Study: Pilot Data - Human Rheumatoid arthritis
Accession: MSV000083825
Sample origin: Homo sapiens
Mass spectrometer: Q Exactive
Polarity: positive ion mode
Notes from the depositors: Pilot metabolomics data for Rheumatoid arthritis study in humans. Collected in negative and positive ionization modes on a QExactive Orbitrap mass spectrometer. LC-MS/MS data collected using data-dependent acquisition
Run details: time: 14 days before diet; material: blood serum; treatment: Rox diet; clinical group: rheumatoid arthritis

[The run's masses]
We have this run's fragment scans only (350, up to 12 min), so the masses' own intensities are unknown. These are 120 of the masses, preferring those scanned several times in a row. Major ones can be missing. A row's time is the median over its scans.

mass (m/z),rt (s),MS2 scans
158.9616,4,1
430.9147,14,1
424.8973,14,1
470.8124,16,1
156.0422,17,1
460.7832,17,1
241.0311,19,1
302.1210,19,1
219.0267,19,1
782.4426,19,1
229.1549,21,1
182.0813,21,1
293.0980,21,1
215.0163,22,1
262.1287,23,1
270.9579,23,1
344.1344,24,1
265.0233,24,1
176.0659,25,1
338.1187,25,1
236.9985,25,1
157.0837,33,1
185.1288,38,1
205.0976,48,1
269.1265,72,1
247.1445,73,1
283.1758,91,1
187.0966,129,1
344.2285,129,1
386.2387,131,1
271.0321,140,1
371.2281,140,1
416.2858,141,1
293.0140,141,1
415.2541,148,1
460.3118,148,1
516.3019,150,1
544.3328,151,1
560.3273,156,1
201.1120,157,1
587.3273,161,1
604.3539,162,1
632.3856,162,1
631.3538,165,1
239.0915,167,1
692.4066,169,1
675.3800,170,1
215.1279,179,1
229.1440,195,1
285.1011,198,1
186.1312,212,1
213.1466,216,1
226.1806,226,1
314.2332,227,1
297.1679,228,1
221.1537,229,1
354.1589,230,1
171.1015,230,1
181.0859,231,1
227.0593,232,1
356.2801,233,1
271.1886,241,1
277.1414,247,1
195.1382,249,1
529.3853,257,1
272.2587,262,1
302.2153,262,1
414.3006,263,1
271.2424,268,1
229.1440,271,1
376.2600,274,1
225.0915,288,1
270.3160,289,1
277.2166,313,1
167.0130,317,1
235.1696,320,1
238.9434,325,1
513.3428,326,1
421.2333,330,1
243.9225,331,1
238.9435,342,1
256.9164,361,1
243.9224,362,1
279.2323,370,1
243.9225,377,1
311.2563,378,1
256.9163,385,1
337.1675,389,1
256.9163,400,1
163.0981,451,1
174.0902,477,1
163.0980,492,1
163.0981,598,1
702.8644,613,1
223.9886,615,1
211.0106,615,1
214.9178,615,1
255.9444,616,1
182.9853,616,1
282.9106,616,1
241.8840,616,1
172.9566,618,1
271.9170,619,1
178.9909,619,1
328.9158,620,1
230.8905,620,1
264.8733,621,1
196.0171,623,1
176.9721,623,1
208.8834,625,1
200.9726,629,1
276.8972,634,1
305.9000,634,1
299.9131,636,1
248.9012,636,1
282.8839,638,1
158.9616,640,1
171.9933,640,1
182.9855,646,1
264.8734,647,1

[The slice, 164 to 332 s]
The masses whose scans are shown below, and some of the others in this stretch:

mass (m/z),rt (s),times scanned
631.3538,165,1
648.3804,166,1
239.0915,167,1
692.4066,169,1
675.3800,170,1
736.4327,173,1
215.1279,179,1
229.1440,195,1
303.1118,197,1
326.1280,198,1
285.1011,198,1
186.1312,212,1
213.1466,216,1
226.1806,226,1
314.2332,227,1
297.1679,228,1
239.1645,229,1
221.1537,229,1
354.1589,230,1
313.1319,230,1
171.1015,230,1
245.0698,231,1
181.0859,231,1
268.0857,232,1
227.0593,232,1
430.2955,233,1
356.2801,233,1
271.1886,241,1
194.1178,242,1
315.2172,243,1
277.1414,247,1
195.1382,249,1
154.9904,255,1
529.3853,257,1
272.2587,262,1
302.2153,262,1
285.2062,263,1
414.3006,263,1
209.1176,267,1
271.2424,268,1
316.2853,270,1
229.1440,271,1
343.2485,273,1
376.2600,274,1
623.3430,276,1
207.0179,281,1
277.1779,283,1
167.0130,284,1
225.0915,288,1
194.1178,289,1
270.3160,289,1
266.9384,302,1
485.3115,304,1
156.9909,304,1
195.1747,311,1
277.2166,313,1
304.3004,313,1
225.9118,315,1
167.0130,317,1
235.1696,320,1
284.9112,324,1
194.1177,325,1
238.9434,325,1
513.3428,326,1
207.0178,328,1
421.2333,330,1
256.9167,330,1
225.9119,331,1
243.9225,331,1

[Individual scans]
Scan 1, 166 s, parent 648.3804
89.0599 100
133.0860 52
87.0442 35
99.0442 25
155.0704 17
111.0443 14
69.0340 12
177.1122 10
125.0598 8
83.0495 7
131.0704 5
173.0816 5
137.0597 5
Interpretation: C28H58NO15+; most likely C28H54O15 as [M+NH4]+. No structure assigned. Confidence 0.96.
Structure candidates for C28H54O15 [M+NH4]+, most likely first:
- OCCOCCOCCOCCOCCOCCOC1COC2C(OCCOCCOCCOCCOCCO)COC12 (in silico), p=0.14
- something else, p=0.86
Peaks:
- 177.1122 C8H17O4+
- 173.0816 C8H13O4+
- 155.0704 C8H11O3+
- 137.0597 C8H9O2+
- 133.0860 C6H13O3+
- 131.0704 C6H11O3+
- 125.0598 C7H9O2+
- 111.0443 C6H7O2+
- 99.0442 C5H7O2+
- 89.0599 C4H9O2+
- 87.0442 C4H7O2+
- 83.0495 C5H7O+
- 69.0340 C4H5O+

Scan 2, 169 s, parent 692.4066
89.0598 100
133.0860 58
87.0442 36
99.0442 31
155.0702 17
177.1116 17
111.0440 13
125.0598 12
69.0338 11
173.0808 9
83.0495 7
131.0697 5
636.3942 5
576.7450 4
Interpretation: C30H62NO16+; most likely C30H58O16 as [M+NH4]+. No structure assigned. Confidence 0.95.
Peaks:
- 177.1116 C8H17O4+
- 173.0808 C8H13O4+
- 155.0702 C8H11O3+
- 133.0860 C6H13O3+
- 131.0697 C6H11O3+
- 125.0598 C7H9O2+
- 111.0440 C6H7O2+
- 99.0442 C5H7O2+
- 89.0598 C4H9O2+
- 87.0442 C4H7O2+
- 83.0495 C5H7O+
- 69.0338 C4H5O+

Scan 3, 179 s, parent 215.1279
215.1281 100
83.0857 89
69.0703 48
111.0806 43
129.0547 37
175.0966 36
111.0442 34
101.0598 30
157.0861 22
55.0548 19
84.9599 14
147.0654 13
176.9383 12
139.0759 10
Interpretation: C11H19O4+; most likely C11H18O4 as [M+H]+. No structure assigned. Confidence 0.82.
Structure candidates for C11H18O4 [M+H]+, most likely first:
- 1,5-dioxacyclotridecane-6,13-dione, O=C1CCCCCCC(=O)OCCCO1, p=0.30
- 2-methyl-1,4-dioxacyclododecane-5,12-dione, CC1COC(=O)CCCCCCC(=O)O1, p=0.22
- something else, p=0.48
Peaks:
- 215.1281 C11H19O4+ precursor
- 175.0966 C8H15O4+ (C3H4 lost)
- 157.0861 C8H13O3+ (C3H6O lost)
- 147.0654 C6H11O4+ (C5H8 lost)
- 139.0759 C8H11O2+ (C3H8O2 lost)
- 129.0547 C6H9O3+ (C5H10O lost)
- 111.0806 C7H11O+
- 111.0442 C6H7O2+
- 101.0598 C5H9O2+
- 83.0857 C6H11+
- 69.0703 C5H9+
- 55.0548 C4H7+

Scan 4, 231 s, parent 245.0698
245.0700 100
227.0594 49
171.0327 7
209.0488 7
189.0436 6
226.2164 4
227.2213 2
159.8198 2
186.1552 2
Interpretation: Reads as metal adduct ion. Confidence 0.92.

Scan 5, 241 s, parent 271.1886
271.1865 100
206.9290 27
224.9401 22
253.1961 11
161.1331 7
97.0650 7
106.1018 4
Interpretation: Reads as inorganic or metal-containing ion. A better scan would help confirm this. Confidence 0.78.

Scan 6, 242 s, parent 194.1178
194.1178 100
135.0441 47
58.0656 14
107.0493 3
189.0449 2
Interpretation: Tentatively (4-carboxyphenyl)methyl-trimethylazanium, C[N+](C)(C)Cc1ccc(C(=O)O)cc1 (C11H16NO2, [M]+). Confidence 0.58.
Structure candidates for C11H16NO2 [M]+, most likely first:
- (4-carboxyphenyl)methyl-trimethylazanium, C[N+](C)(C)Cc1ccc(C(=O)O)cc1, p=0.58
- (3-carboxyphenyl)methyl-trimethylazanium, C[N+](C)(C)Cc1cccc(C(=O)O)c1, p=0.06
- something else, p=0.36
Peaks:
- 194.1178 C11H16NO2+ precursor
- 135.0441 C8H7O2+ (C3H9N lost)
- 107.0493 C7H7O+ (C4H9NO lost)
- 58.0656 C3H8N+

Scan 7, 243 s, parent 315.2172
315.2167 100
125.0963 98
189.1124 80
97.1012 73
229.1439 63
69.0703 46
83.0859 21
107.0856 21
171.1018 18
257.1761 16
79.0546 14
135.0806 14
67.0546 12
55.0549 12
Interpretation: Ion formula probably C17H31O5+. Confidence 0.59.
Peaks:
- 315.2167 C17H31O5+ precursor
- 229.1439 C12H21O4+ (C5H10O lost)
- 189.1124 C9H17O4+
- 171.1018 C9H15O3+
- 135.0806 C9H11O+
- 125.0963 C8H13O+
- 107.0856 C8H11+
- 97.1012 C7H13+
- 83.0859 C6H11+
- 79.0546 C6H7+
- 69.0703 C5H9+
- 67.0546 C5H7+
- 55.0549 C4H7+

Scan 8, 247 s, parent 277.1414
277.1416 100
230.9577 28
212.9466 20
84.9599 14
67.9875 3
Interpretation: Ion formula C14H22NaO4+; adduct and structure open. This ion alone may not settle the call.

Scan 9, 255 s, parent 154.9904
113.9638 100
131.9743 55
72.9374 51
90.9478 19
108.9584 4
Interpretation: Reads as inorganic or metal-containing ion. Confidence 0.80.

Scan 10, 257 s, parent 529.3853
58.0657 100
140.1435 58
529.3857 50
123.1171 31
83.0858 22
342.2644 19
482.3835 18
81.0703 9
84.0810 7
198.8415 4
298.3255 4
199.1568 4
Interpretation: C28H53N2O7+; most likely C28H52N2O7 as [M+H]+. No structure assigned. Confidence 0.85.
Peaks:
- 529.3857 C28H53N2O7+ precursor
- 342.2644 C19H36NO4+
- 140.1435 C9H18N+
- 123.1171 C9H15+
- 84.0810 C5H10N+
- 83.0858 C6H11+
- 81.0703 C6H9+
- 58.0657 C3H8N+

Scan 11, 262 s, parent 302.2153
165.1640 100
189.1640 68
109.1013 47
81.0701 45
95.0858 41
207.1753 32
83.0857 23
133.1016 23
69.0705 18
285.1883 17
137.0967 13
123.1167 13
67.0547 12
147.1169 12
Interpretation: Ion formula probably C16H32NO2S+. Confidence 0.81.
Peaks:
- 285.1883 C16H29O2S+ (NH3 lost)
- 207.1753 C14H23O+
- 189.1640 C14H21+
- 165.1640 C12H21+
- 147.1169 C11H15+
- 137.0967 C9H13O+
- 133.1016 C10H13+
- 123.1167 C9H15+
- 109.1013 C8H13+
- 95.0858 C7H11+
- 83.0857 C6H11+
- 81.0701 C6H9+
- 69.0705 C5H9+
- 67.0547 C5H7+

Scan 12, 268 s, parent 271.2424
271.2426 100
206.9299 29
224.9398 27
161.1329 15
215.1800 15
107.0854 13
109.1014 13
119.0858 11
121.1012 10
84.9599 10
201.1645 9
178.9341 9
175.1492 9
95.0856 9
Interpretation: Ion formula probably C20H31+. Confidence 0.50.
Peaks:
- 271.2426 C20H31+ precursor
- 215.1800 C16H23+ (C4H8 lost)
- 201.1645 C15H21+ (C5H10 lost)
- 175.1492 C13H19+ (C7H12 lost)
- 161.1329 C12H17+
- 121.1012 C9H13+
- 119.0858 C9H11+
- 109.1014 C8H13+
- 107.0854 C8H11+
- 95.0856 C7H11+

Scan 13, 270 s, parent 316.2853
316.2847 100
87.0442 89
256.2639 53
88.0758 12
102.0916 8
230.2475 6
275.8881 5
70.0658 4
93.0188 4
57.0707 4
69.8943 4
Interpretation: [M+H]+ of C18H37NO3; a weak lead is 2-[dodecyl(2-hydroxyethyl)amino]ethyl acetate, CCCCCCCCCCCCN(CCO)CCOC(C)=O or something close to it. Confidence 0.59.
Peaks:
- 316.2847 C18H38NO3+ precursor
- 256.2639 C16H34NO+ (C2H4O2 lost)
- 230.2475 C14H32NO+ (C4H6O2 lost)
- 102.0916 C5H12NO+
- 88.0758 C4H10NO+
- 87.0442 C4H7O2+
- 70.0658 C4H8N+
- 57.0707 C4H9+

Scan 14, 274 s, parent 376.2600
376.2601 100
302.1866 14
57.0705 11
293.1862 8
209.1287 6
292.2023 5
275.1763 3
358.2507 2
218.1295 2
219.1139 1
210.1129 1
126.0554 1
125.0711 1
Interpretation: Likely CC(C)(C)C(=O)Nc1cc(NC(=O)C(C)(C)C)cc(NC(=O)C(C)(C)C)c1 (C21H33N3O3, [M+H]+). Confidence 0.75. Class: Benzene and substituted derivatives.
Structure candidates for C21H33N3O3 [M+H]+, most likely first:
- CC(C)(C)C(=O)Nc1cc(NC(=O)C(C)(C)C)cc(NC(=O)C(C)(C)C)c1, p=0.75
- something else, p=0.25
Peaks:
- 376.2601 C21H34N3O3+ precursor
- 302.1866 C17H24N3O2+ (C4H10O lost)
- 293.1862 C16H25N2O3+ (C5H9N lost)
- 292.2023 C16H26N3O2+ (piece *Nc1cc(NC(=O)C(C)(C)C)cc(NC(=O)C(C)(C)C)c1)
- 275.1763 C16H23N2O2+ (piece *c1cc(NC(=O)C(C)(C)C)cc(NC(=O)C(C)(C)C)c1)
- 219.1139 C12H15N2O2+
- 218.1295 C12H16N3O+
- 210.1129 C11H16NO3+
- 209.1287 C11H17N2O2+
- 126.0554 C6H8NO2+
- 125.0711 C6H9N2O+
- 57.0705 C4H9+ (piece *C(C)(C)C)

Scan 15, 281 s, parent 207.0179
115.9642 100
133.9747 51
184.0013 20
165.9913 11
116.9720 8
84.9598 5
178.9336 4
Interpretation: Reads as inorganic or metal-containing ion. A better scan would help confirm this. Confidence 0.78.

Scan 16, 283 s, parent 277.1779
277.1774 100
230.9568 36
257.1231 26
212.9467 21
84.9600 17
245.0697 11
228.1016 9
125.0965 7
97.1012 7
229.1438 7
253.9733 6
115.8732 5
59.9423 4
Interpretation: Small ions: 125.0965 C8H13O+, 97.1012 C7H13+. Formula: undetermined. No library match.

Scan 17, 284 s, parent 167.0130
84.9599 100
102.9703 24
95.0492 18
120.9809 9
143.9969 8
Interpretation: Reads as inorganic or metal-containing ion. Confidence 0.80.

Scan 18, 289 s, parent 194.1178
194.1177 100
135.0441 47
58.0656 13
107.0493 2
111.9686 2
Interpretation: Tentatively (4-carboxyphenyl)methyl-trimethylazanium, C[N+](C)(C)Cc1ccc(C(=O)O)cc1 (C11H16NO2, [M]+). Confidence 0.58.
Structure candidates for C11H16NO2 [M]+, most likely first:
- (4-carboxyphenyl)methyl-trimethylazanium, C[N+](C)(C)Cc1ccc(C(=O)O)cc1, p=0.58
- (3-carboxyphenyl)methyl-trimethylazanium, C[N+](C)(C)Cc1cccc(C(=O)O)c1, p=0.06
- something else, p=0.36
Peaks:
- 194.1177 C11H16NO2+ precursor
- 135.0441 C8H7O2+ (C3H9N lost)
- 107.0493 C7H7O+ (C4H9NO lost)
- 58.0656 C3H8N+

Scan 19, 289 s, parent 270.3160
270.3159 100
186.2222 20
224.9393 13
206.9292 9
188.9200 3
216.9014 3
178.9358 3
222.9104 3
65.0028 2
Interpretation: Ion formula C18H40N+; adduct and structure open. A better scan would help confirm this.

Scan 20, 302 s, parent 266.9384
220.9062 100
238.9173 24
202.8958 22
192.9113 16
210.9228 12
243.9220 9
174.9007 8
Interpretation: Reads as inorganic or metal-containing ion. Confidence 0.80.

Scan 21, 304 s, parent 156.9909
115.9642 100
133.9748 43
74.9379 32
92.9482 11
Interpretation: Reads as inorganic or metal-containing ion. Confidence 0.80.

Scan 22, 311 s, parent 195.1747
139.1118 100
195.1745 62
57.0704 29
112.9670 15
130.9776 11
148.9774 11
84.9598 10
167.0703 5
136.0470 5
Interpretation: C13H23O+; most likely C13H22O as [M+H]+. No structure assigned. Confidence 0.82.
Peaks:
- 195.1745 C13H23O+ precursor
- 139.1118 C9H15O+ (C4H8 lost)
- 57.0704 C4H9+

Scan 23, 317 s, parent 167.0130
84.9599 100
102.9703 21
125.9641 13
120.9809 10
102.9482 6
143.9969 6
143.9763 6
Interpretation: Reads as inorganic or metal-containing ion. Confidence 0.80.

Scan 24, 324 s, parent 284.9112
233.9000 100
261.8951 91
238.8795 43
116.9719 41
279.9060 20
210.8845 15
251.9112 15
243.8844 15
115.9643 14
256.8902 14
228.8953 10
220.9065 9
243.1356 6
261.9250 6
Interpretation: Reads as inorganic or metal-containing ion. Confidence 0.80.

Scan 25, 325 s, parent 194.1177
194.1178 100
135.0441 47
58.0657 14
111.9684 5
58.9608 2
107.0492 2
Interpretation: Tentatively (4-carboxyphenyl)methyl-trimethylazanium, C[N+](C)(C)Cc1ccc(C(=O)O)cc1 (C11H16NO2, [M]+). Confidence 0.58.
Structure candidates for C11H16NO2 [M]+, most likely first:
- (4-carboxyphenyl)methyl-trimethylazanium, C[N+](C)(C)Cc1ccc(C(=O)O)cc1, p=0.58
- (3-carboxyphenyl)methyl-trimethylazanium, C[N+](C)(C)Cc1cccc(C(=O)O)c1, p=0.06
- something else, p=0.36
Peaks:
- 194.1178 C11H16NO2+ precursor
- 135.0441 C8H7O2+ (C3H9N lost)
- 107.0492 C7H7O+ (C4H9NO lost)
- 58.0657 C3H8N+

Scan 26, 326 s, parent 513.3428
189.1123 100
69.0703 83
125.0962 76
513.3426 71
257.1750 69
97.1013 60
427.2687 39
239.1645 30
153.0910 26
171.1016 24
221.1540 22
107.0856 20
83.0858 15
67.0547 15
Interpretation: Ion formula probably C28H49O8+. Confidence 0.74.
Peaks:
- 513.3426 C28H49O8+ precursor
- 427.2687 C23H39O7+ (C5H10O lost)
- 257.1750 C14H25O4+
- 239.1645 C14H23O3+
- 221.1540 C14H21O2+
- 189.1123 C9H17O4+
- 171.1016 C9H15O3+
- 153.0910 C9H13O2+
- 125.0962 C8H13O+
- 107.0856 C8H11+
- 97.1013 C7H13+
- 83.0858 C6H11+
- 69.0703 C5H9+
- 67.0547 C5H7+

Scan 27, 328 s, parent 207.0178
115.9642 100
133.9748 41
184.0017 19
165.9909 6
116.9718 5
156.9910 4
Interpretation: Reads as inorganic or metal-containing ion. A better scan would help confirm this. Confidence 0.78.

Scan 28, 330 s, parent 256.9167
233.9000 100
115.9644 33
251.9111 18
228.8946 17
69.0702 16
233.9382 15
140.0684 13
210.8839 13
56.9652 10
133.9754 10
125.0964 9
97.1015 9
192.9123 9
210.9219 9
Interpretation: Reads as inorganic or metal-containing ion. Confidence 0.80.

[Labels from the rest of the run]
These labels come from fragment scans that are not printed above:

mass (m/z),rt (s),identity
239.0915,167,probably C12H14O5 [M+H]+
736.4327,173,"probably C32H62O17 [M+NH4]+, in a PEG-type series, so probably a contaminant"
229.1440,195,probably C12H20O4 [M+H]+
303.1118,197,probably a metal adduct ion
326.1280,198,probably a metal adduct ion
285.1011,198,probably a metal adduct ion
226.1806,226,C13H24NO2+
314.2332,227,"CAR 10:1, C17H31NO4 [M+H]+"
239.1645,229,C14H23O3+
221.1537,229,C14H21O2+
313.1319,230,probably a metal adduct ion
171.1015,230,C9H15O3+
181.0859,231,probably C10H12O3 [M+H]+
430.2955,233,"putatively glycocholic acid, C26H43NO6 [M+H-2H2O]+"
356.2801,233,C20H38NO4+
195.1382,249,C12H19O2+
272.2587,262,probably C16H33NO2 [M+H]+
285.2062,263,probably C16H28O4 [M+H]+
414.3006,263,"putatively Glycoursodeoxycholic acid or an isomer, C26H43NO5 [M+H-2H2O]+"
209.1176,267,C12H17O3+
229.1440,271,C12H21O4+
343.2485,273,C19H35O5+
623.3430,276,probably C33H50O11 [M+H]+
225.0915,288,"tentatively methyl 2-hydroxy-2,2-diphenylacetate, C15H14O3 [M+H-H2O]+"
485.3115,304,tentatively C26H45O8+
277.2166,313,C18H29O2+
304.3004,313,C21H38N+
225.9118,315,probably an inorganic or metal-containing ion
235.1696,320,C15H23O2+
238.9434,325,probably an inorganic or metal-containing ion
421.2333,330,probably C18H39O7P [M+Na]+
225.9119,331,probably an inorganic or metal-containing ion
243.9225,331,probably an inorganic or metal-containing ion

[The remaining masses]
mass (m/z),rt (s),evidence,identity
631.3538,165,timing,"probably [M+H]+ of the molecule that gives 648.3804 (C28H54O15), in a PEG-type series, so probably a contaminant"
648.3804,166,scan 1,"probably C28H54O15 [M+NH4]+, in a PEG-type series, so probably a contaminant"
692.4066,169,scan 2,"probably C30H58O16 [M+NH4]+, in a PEG-type series, so probably a contaminant"
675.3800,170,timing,"probably [M+H]+ of the molecule that gives 692.4066 (C30H58O16), in a PEG-type series, so probably a contaminant"
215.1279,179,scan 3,probably C11H18O4 [M+H]+
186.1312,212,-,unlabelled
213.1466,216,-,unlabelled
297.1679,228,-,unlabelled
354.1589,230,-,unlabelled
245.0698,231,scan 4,probably a metal adduct ion
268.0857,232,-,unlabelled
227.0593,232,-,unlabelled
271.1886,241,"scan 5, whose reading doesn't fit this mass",unlabelled
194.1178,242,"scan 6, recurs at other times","tentatively (4-carboxyphenyl)methyl-trimethylazanium, C11H16NO2 [M]+, usually a lab contaminant (perhaps background, or a peak's tail)"
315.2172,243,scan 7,tentatively C17H31O5+
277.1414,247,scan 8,probably C14H22NaO4+
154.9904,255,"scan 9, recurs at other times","probably an inorganic or metal-containing ion (perhaps background, or a peak's tail)"
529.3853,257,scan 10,probably C28H52N2O7 [M+H]+
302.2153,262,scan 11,tentatively C16H32NO2S+
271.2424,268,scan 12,tentatively C20H31+
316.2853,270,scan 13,"tentatively 2-[dodecyl(2-hydroxyethyl)amino]ethyl acetate or an isomer, C18H37NO3 [M+H]+, usually a lab contaminant"
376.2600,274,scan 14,"likely CC(C)(C)C(=O)Nc1cc(NC(=O)C(C)(C)C)cc(NC(=O)C(C)(C)C)c1, C21H33N3O3 [M+H]+, usually a lab contaminant"
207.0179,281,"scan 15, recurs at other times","probably an inorganic or metal-containing ion (perhaps background, or a peak's tail)"
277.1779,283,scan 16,unlabelled
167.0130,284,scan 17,probably an inorganic or metal-containing ion
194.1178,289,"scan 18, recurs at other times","tentatively (4-carboxyphenyl)methyl-trimethylazanium, C11H16NO2 [M]+, usually a lab contaminant (perhaps background, or a peak's tail)"
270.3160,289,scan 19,probably C18H40N+
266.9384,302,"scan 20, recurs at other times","probably an inorganic or metal-containing ion (perhaps background, or a peak's tail)"
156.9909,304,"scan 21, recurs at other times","probably an inorganic or metal-containing ion (perhaps background, or a peak's tail)"
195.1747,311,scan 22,probably C13H22O [M+H]+
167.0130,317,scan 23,probably an inorganic or metal-containing ion
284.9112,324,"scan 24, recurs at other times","probably an inorganic or metal-containing ion (perhaps background, or a peak's tail)"
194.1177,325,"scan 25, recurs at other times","tentatively (4-carboxyphenyl)methyl-trimethylazanium, C11H16NO2 [M]+, usually a lab contaminant (perhaps background, or a peak's tail)"
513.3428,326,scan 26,tentatively C28H49O8+
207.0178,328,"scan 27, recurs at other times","probably an inorganic or metal-containing ion (perhaps background, or a peak's tail)"
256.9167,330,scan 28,probably an inorganic or metal-containing ion

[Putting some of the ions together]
- At 166 s, 2 masses probably come from one molecule, C28H54O15, in a PEG-type series, so probably a contaminant: 648.3804 [M+NH4]+ and 631.3538 [M+H]+.
- At 169 s, 2 masses probably come from one molecule, C30H58O16, in a PEG-type series, so probably a contaminant: 692.4066 [M+NH4]+ and 675.3800 [M+H]+.